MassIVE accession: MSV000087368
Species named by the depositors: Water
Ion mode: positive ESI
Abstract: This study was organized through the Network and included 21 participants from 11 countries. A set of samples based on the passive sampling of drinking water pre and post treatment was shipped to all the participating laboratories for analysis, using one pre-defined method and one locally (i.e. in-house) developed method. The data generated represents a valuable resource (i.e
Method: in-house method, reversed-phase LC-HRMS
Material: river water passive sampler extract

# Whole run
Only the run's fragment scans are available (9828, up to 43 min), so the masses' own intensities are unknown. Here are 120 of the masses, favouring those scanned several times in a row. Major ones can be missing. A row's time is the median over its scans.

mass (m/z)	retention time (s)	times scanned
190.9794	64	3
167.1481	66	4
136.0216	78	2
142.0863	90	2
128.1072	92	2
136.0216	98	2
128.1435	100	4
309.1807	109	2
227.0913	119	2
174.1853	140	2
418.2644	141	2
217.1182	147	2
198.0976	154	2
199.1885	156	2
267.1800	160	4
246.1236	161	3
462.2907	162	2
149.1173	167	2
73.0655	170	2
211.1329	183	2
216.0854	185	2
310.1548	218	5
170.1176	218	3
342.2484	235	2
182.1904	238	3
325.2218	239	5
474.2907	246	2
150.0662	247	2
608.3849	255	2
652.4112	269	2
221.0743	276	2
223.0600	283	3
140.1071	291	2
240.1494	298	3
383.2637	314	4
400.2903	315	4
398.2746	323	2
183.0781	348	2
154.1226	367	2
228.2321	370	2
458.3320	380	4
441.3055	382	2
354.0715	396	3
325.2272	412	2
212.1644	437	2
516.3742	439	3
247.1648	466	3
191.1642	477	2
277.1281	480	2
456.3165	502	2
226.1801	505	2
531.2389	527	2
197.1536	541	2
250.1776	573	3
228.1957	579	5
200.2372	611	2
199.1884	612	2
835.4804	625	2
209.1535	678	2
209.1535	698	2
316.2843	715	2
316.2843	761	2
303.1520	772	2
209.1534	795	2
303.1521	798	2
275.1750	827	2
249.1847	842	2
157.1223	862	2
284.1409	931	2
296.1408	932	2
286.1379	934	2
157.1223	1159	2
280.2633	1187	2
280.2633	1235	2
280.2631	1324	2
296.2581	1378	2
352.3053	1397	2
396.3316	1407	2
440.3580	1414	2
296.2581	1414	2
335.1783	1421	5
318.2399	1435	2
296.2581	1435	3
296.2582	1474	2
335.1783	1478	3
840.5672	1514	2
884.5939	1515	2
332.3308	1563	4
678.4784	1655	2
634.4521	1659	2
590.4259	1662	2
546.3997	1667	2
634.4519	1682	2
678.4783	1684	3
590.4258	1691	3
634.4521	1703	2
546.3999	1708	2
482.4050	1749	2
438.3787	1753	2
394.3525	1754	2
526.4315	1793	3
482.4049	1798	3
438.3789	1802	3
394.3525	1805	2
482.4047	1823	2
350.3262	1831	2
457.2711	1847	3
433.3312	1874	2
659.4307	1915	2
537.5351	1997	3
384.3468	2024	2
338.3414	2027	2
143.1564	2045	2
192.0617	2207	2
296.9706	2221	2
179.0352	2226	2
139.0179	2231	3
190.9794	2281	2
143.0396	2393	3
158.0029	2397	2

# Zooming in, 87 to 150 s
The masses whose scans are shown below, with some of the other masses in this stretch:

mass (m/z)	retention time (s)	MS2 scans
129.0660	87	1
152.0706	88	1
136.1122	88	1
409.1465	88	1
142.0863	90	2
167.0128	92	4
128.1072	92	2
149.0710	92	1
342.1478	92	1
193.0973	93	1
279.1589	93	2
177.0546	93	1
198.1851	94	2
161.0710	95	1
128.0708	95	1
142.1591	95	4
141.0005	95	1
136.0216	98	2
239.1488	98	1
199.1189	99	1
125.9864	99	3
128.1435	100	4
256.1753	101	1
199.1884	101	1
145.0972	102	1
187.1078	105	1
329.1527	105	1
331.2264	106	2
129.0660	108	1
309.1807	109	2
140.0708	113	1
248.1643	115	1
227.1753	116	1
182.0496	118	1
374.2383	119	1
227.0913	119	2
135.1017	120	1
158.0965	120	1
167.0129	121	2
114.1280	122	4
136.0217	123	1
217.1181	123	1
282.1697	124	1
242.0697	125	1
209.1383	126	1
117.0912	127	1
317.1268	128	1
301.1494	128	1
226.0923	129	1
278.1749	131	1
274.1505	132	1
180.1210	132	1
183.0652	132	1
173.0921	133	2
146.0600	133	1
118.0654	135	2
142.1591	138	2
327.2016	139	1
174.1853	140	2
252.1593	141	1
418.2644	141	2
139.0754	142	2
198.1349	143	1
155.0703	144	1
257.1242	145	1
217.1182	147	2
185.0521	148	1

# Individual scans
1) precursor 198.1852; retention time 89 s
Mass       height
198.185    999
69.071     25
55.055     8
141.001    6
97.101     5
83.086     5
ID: Ion formula C12H24NO+; adduct and structure open.
Assigned peaks: 55.055 C4H7+; 69.071 C5H9+; 83.086 C6H11+; 97.101 C7H13+; 198.185 precursor

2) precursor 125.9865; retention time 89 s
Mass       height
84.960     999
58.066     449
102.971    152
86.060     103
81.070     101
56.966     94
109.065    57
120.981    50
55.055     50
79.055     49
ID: No confident match or formula.

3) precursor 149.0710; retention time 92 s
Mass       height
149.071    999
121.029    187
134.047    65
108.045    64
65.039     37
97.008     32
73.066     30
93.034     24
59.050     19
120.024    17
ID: Ion formula C8H9N2O+; adduct and structure open.

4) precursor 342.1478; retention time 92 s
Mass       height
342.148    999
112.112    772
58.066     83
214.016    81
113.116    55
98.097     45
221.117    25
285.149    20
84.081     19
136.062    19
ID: C15H23N3O4S, seen as [M+H]+. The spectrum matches Sulpiride, CCN1CCCC1CN=C(O)c1cc(S(N)(=O)=O)ccc1OC (MSI level 2).
Assigned peaks: 58.066 C3H8N+; 84.081 C5H10N+; 98.097 C6H12N+ (piece *C1CCCN1CC); 112.112 C7H14N+ (piece *CC1CCCN1CC); 214.016 C8H8NO4S+; 342.148 precursor

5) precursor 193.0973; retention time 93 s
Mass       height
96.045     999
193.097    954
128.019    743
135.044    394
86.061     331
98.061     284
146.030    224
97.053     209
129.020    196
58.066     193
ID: Ion formula probably C10H13N2O2+.
Assigned peaks: 58.066 C3H8N+; 86.061 C4H8NO+; 96.045 C5H6NO+ loss of C5H7NO; 98.061 C5H8NO+ loss of C5H5NO; 135.044 C8H7O2+ loss of C2H6N2; 193.097 precursor

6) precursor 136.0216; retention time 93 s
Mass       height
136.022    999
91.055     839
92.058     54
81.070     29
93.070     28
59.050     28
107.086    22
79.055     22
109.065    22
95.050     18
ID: Ion formula probably C7H6NS+. This spectrum alone may not be enough to confirm it.

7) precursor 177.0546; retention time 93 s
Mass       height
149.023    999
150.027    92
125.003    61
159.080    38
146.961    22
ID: Ion formula probably C10H9O3+. May be an in-source fragment.
Assigned peaks: 149.023 C8H5O3+ loss of C2H4

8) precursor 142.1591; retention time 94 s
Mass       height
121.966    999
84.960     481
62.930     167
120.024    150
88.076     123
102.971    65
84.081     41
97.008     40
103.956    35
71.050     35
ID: Ion formula C9H20N+; adduct and structure open. This scan alone may not settle the call. Some main peaks are unassigned, so the spectrum may be mixed.

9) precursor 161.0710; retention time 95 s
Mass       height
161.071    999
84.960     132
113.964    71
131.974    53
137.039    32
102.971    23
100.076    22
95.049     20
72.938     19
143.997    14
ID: Not annotated.

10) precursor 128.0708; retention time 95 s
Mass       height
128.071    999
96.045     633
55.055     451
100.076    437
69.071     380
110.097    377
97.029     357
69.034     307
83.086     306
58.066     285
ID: Ion formula C6H10NO2+; adduct and structure open.
Assigned peaks: 55.055 C4H7+ loss of C2H3NO2; 58.066 C3H8N+ loss of C3H2O2; 69.034 C4H5O+ loss of C2H5NO; 69.071 C5H9+ loss of CHNO2; 96.045 C5H6NO+ loss of CH4O; 97.029 C5H5O2+ loss of CH5N; 100.076 C5H10NO+ loss of CO; 128.071 precursor

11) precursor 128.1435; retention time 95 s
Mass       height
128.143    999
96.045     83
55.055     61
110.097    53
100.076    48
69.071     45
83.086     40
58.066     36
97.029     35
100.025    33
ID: Ion formula C8H18N+; adduct and structure open. This scan alone may not settle the call.

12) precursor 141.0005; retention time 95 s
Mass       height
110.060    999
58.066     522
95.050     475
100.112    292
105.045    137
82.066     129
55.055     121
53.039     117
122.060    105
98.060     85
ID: Ion formula probably C6H5O2S+. This spectrum alone may not be enough to confirm it. Some main peaks are unassigned, so the spectrum may be mixed.

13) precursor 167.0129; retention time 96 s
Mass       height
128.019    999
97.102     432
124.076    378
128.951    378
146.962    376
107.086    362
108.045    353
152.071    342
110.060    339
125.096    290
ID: Likely inorganic or metal-containing ion. This scan alone may not settle the call.

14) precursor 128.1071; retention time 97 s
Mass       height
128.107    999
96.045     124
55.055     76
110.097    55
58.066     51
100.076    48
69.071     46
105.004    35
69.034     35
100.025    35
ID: Ion formula C7H14NO+; adduct and structure open.
Assigned peaks: 55.055 C4H7+ loss of C3H7NO; 58.066 C3H8N+ loss of C4H6O; 69.034 C4H5O+ loss of C3H9N; 69.071 C5H9+ loss of C2H5NO; 100.076 C5H10NO+ loss of C2H4; 110.097 C7H12N+ loss of H2O; 128.107 precursor

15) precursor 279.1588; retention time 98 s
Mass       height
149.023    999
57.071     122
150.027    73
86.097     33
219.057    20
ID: Ion C16H23O4+, likely [M+H]+ of C16H22O4; structure open.
Assigned peaks: 57.071 C4H9+; 149.023 C8H5O3+

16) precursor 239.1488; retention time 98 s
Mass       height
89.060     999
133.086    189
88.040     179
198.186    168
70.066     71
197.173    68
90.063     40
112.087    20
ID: Tentatively pentaethylene glycol, OCCOCCOCCOCCOCCO (C10H22O6, [M+H]+).
Assigned peaks: 89.060 C4H9O2+; 133.086 C6H13O3+
Structure candidates for C10H22O6 [M+H]+, most likely first: 56% pentaethylene glycol, OCCOCCOCCOCCOCCO; 44% none of these

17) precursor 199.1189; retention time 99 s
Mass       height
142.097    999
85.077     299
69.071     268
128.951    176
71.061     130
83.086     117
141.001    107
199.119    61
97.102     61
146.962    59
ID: Tentatively Mebicar, CN1C(=O)N(C)C2C1N(C)C(=O)N2C (C8H14N4O2, [M+H]+).
Assigned peaks: 69.071 C5H9+; 71.061 C3H7N2+; 83.086 C6H11+; 85.077 C4H9N2+; 142.097 C6H12N3O+ loss of C2H3NO; 199.119 precursor
Structure candidates for C8H14N4O2 [M+H]+, most likely first: 67% Mebicar, CN1C(=O)N(C)C2C1N(C)C(=O)N2C; 5% CN1C(=O)N(C)C2(C)C1NC(=O)N2C; 3% CN1C(=O)NC2(C)C1N(C)C(=O)N2C (in silico); 25% none of these

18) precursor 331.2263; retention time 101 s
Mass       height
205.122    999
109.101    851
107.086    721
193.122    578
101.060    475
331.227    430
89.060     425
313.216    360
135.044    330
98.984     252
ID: Ion C21H31O3+, likely [M+H]+ of C21H30O3; structure open.
Assigned peaks: 101.060 C5H9O2+; 107.086 C8H11+; 109.101 C8H13+; 135.044 C8H7O2+; 193.122 C12H17O2+; 205.122 C13H17O2+; 313.216 C21H29O2+ loss of H2O; 331.227 precursor

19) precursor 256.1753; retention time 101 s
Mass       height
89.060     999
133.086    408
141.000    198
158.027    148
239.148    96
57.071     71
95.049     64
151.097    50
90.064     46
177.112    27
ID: Comes out with scan 16, and together they fit one molecule, C10H22O6, as [M+H]+ there and [M+NH4]+ here. [M+NH4]+ of C10H22O6, probably pentaethylene glycol, OCCOCCOCCOCCOCCO.
Assigned peaks: 57.071 C4H9+; 89.060 C4H9O2+ (piece *CCOCCO); 95.049 C6H7O+; 133.086 C6H13O3+ (piece *CCOCCOCCO); 151.097 C6H15O4+ (piece *OCCOCCOCCO); 239.148 C10H23O6+ loss of NH3
Structure candidates for C10H22O6 [M+NH4]+, most likely first: 86% pentaethylene glycol, OCCOCCOCCOCCOCCO; 14% none of these

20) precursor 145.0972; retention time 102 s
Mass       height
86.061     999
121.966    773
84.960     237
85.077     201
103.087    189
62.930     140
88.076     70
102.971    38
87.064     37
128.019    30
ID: Ion formula C6H13N2O2+; adduct and structure open. May be an in-source fragment.
Assigned peaks: 85.077 C4H9N2+ loss of C2H4O2; 86.061 C4H8NO+ loss of C2H5NO; 88.076 C4H10NO+ loss of C2H3NO; 103.087 C4H11N2O+ loss of C2H2O

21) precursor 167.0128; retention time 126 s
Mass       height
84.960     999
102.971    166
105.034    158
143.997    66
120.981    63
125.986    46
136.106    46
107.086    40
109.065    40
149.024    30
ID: Likely inorganic or metal-containing ion. This scan alone may not settle the call.

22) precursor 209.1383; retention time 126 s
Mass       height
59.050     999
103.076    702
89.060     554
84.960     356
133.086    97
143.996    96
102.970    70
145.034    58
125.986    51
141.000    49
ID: [M+H]+ of C9H20O5, probably COCCOCCOCCOCCO. This scan alone may not settle the call.
Assigned peaks: 59.050 C3H7O+; 89.060 C4H9O2+; 103.076 C5H11O2+ (piece *CCOCCOC); 133.086 C6H13O3+ loss of C3H8O2
Structure candidates for C9H20O5 [M+H]+, most likely first: 78% COCCOCCOCCOCCO; 22% none of these

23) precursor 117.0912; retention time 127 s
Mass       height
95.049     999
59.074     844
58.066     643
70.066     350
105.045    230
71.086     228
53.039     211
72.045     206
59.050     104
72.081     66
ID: Precursor loses CH2O2 to 71.086. Low-mass fragments fit 72.045 C3H6NO+.

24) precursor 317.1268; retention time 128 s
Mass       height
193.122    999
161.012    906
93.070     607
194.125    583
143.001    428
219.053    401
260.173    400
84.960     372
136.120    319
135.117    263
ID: Low-mass fragments fit 135.117 C10H15+, 93.070 C7H9+.

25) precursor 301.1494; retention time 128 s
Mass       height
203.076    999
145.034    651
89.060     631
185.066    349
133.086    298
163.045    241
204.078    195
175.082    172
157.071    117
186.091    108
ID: Low-mass fragments fit 133.086 C6H13O3+. Commonly read as 133.086 (polyethylene glycol unit), though other structures fit.

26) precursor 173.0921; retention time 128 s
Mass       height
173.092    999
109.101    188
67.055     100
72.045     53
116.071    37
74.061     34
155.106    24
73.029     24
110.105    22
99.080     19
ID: Low-mass fragments fit 116.071 C5H10NO2+, 109.101 C8H13+, 99.080 C6H11O+.

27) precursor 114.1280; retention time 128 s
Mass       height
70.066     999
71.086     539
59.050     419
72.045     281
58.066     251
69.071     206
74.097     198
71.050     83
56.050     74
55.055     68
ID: Ion C7H16N+, likely [M+H]+ of C7H15N; structure open. This scan alone may not settle the call.
Assigned peaks: 55.055 C4H7+ loss of C3H9N; 56.050 C3H6N+ loss of C4H10; 58.066 C3H8N+ loss of C4H8; 69.071 C5H9+ loss of C2H7N; 70.066 C4H8N+ loss of C3H8; 71.086 C5H11+ loss of C2H5N; 74.097 C4H12N+ loss of C3H4
Structure candidates for C7H15N [M+H]+, most likely first: 10% Azocane, C1CCCNCCC1; 4% 2,6-Dimethylpiperidine, CC1CCCC(C)N1; 4% 2-ethylpiperidine, CCC1CCCCN1; 3% 2,4-dimethylpiperidine, CC1CCNC(C)C1; 79% none of these

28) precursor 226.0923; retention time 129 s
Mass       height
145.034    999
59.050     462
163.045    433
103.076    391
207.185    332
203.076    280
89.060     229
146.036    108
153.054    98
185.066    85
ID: No annotation.

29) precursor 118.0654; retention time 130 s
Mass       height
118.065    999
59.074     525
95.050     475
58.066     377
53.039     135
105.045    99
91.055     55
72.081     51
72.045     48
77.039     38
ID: Ion formula probably C8H8N+. This spectrum alone may not be enough to confirm it.

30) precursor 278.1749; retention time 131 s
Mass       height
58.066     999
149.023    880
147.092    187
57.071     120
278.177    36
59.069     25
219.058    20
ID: Ion formula probably C16H24NO3+. This spectrum alone may not be enough to confirm it.
Assigned peaks: 57.071 C4H9+; 58.066 C3H8N+; 149.023 C8H5O3+; 278.177 precursor

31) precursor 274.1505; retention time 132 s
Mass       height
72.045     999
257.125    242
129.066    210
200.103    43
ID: Ion formula probably C10H20N5O4+.
Assigned peaks: 72.045 C3H6NO+; 129.066 C5H9N2O2+; 200.103 C8H14N3O3+ loss of C2H6N2O; 257.125 C10H17N4O4+ loss of NH3
Structure candidates for C10H16N4O4 [M+NH4]+, most likely first: 14% CN1C(=O)N(C)C2OC3C(OC21)N(C)C(=O)N3C (in silico); 86% none of these

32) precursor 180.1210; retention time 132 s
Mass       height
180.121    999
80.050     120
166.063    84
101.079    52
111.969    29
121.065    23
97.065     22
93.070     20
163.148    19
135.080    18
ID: Ion formula probably C10H15N2O+. What was isolated is the M+1 isotope of that ion.

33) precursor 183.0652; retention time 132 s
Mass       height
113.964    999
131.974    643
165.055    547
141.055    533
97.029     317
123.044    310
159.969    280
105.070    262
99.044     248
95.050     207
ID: Ion C9H11O4+, likely [M+H]+ of C9H10O4; structure open.
Assigned peaks: 95.050 C6H7O+ loss of C3H4O3; 97.029 C5H5O2+ loss of C4H6O2; 99.044 C5H7O2+ loss of C4H4O2; 105.070 C8H9+ loss of CH2O4; 123.044 C7H7O2+ loss of C2H4O2; 141.055 C7H9O3+ loss of C2H2O; 165.055 C9H9O3+ loss of H2O

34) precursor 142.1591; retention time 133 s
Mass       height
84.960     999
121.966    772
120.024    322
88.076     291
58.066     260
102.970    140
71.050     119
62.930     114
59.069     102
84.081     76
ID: Ion formula probably C9H20N+. This spectrum alone may not be enough to confirm it. Some main peaks are unassigned, so the spectrum may be mixed.

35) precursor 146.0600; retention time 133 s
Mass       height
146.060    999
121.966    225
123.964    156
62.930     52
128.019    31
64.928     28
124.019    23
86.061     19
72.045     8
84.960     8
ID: Ion formula probably C9H8NO+. Another ion of the same compound would help confirm this.

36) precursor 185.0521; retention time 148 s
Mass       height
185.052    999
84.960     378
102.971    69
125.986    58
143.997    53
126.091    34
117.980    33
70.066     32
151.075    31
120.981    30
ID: Not annotated.

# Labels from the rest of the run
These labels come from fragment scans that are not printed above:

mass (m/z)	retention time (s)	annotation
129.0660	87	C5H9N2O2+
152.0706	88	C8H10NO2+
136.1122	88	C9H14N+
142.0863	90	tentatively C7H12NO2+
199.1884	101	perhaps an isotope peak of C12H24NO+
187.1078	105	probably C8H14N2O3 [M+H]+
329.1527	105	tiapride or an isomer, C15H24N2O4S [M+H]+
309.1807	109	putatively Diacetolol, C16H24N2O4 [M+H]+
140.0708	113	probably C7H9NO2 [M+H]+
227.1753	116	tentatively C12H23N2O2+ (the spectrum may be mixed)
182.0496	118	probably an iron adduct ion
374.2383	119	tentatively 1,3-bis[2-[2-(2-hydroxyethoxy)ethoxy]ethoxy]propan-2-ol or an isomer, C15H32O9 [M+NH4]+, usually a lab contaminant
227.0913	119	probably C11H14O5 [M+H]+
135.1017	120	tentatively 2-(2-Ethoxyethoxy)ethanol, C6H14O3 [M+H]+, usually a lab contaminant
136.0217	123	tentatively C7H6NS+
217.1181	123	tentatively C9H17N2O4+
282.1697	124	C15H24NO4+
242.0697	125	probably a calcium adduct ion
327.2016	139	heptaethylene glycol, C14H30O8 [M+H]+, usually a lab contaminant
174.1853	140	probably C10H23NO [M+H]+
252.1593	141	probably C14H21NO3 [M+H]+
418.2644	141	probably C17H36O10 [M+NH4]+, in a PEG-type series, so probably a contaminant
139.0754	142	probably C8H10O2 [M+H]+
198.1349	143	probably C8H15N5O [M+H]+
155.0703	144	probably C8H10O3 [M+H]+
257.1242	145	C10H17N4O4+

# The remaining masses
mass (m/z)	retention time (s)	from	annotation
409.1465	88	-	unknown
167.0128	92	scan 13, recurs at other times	probably an inorganic or metal-containing ion (perhaps background, or a peak's tail)
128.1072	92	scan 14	C7H14NO+
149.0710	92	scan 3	probably C8H9N2O+
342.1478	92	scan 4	putatively Sulpiride, C15H23N3O4S [M+H]+
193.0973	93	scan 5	tentatively C10H13N2O2+
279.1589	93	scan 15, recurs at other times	probably C16H22O4 [M+H]+ (perhaps background, or a peak's tail)
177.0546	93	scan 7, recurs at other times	tentatively C10H9O3+ (perhaps background, or a peak's tail)
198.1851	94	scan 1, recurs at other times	C12H24NO+ (perhaps background, or a peak's tail)
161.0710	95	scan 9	unknown
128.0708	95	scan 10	C6H10NO2+
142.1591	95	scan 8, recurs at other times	probably C9H20N+ (the spectrum may be mixed) (perhaps background, or a peak's tail)
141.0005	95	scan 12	tentatively C6H5O2S+ (the spectrum may be mixed)
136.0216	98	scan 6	tentatively C7H6NS+
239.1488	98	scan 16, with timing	probably [M+H]+ of the molecule that gives 256.1753 (likely pentaethylene glycol), usually a lab contaminant
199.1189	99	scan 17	tentatively Mebicar, C8H14N4O2 [M+H]+
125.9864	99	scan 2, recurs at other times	unknown (perhaps background, or a peak's tail)
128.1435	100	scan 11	probably C8H18N+
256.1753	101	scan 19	likely pentaethylene glycol, C10H22O6 [M+NH4]+, usually a lab contaminant
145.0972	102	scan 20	C6H13N2O2+
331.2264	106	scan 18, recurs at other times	probably C21H30O3 [M+H]+ (perhaps background, or a peak's tail)
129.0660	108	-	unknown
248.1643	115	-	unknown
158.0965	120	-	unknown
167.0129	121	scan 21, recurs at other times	probably an inorganic or metal-containing ion (perhaps background, or a peak's tail)
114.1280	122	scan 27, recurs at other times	probably C7H15N [M+H]+ (perhaps background, or a peak's tail)
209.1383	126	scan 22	likely COCCOCCOCCOCCO, C9H20O5 [M+H]+, usually a lab contaminant
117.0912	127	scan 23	unknown
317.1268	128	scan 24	unknown
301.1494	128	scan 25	unknown
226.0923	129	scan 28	unknown
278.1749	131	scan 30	tentatively C16H24NO3+
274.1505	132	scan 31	tentatively C10H20N5O4+
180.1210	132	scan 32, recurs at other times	perhaps an isotope peak of C10H15N2O+ (perhaps background, or a peak's tail)
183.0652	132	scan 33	probably C9H10O4 [M+H]+
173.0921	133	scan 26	unknown
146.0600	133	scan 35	tentatively C9H8NO+
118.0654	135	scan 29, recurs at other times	tentatively C8H8N+ (perhaps background, or a peak's tail)
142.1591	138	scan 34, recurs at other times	tentatively C9H20N+ (the spectrum may be mixed) (perhaps background, or a peak's tail)
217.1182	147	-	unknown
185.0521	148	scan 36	unknown

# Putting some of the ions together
- At 101 s, 2 masses probably come from one molecule, likely pentaethylene glycol (C10H22O6), usually a lab contaminant: 256.1753 [M+NH4]+ and 239.1488 [M+H]+.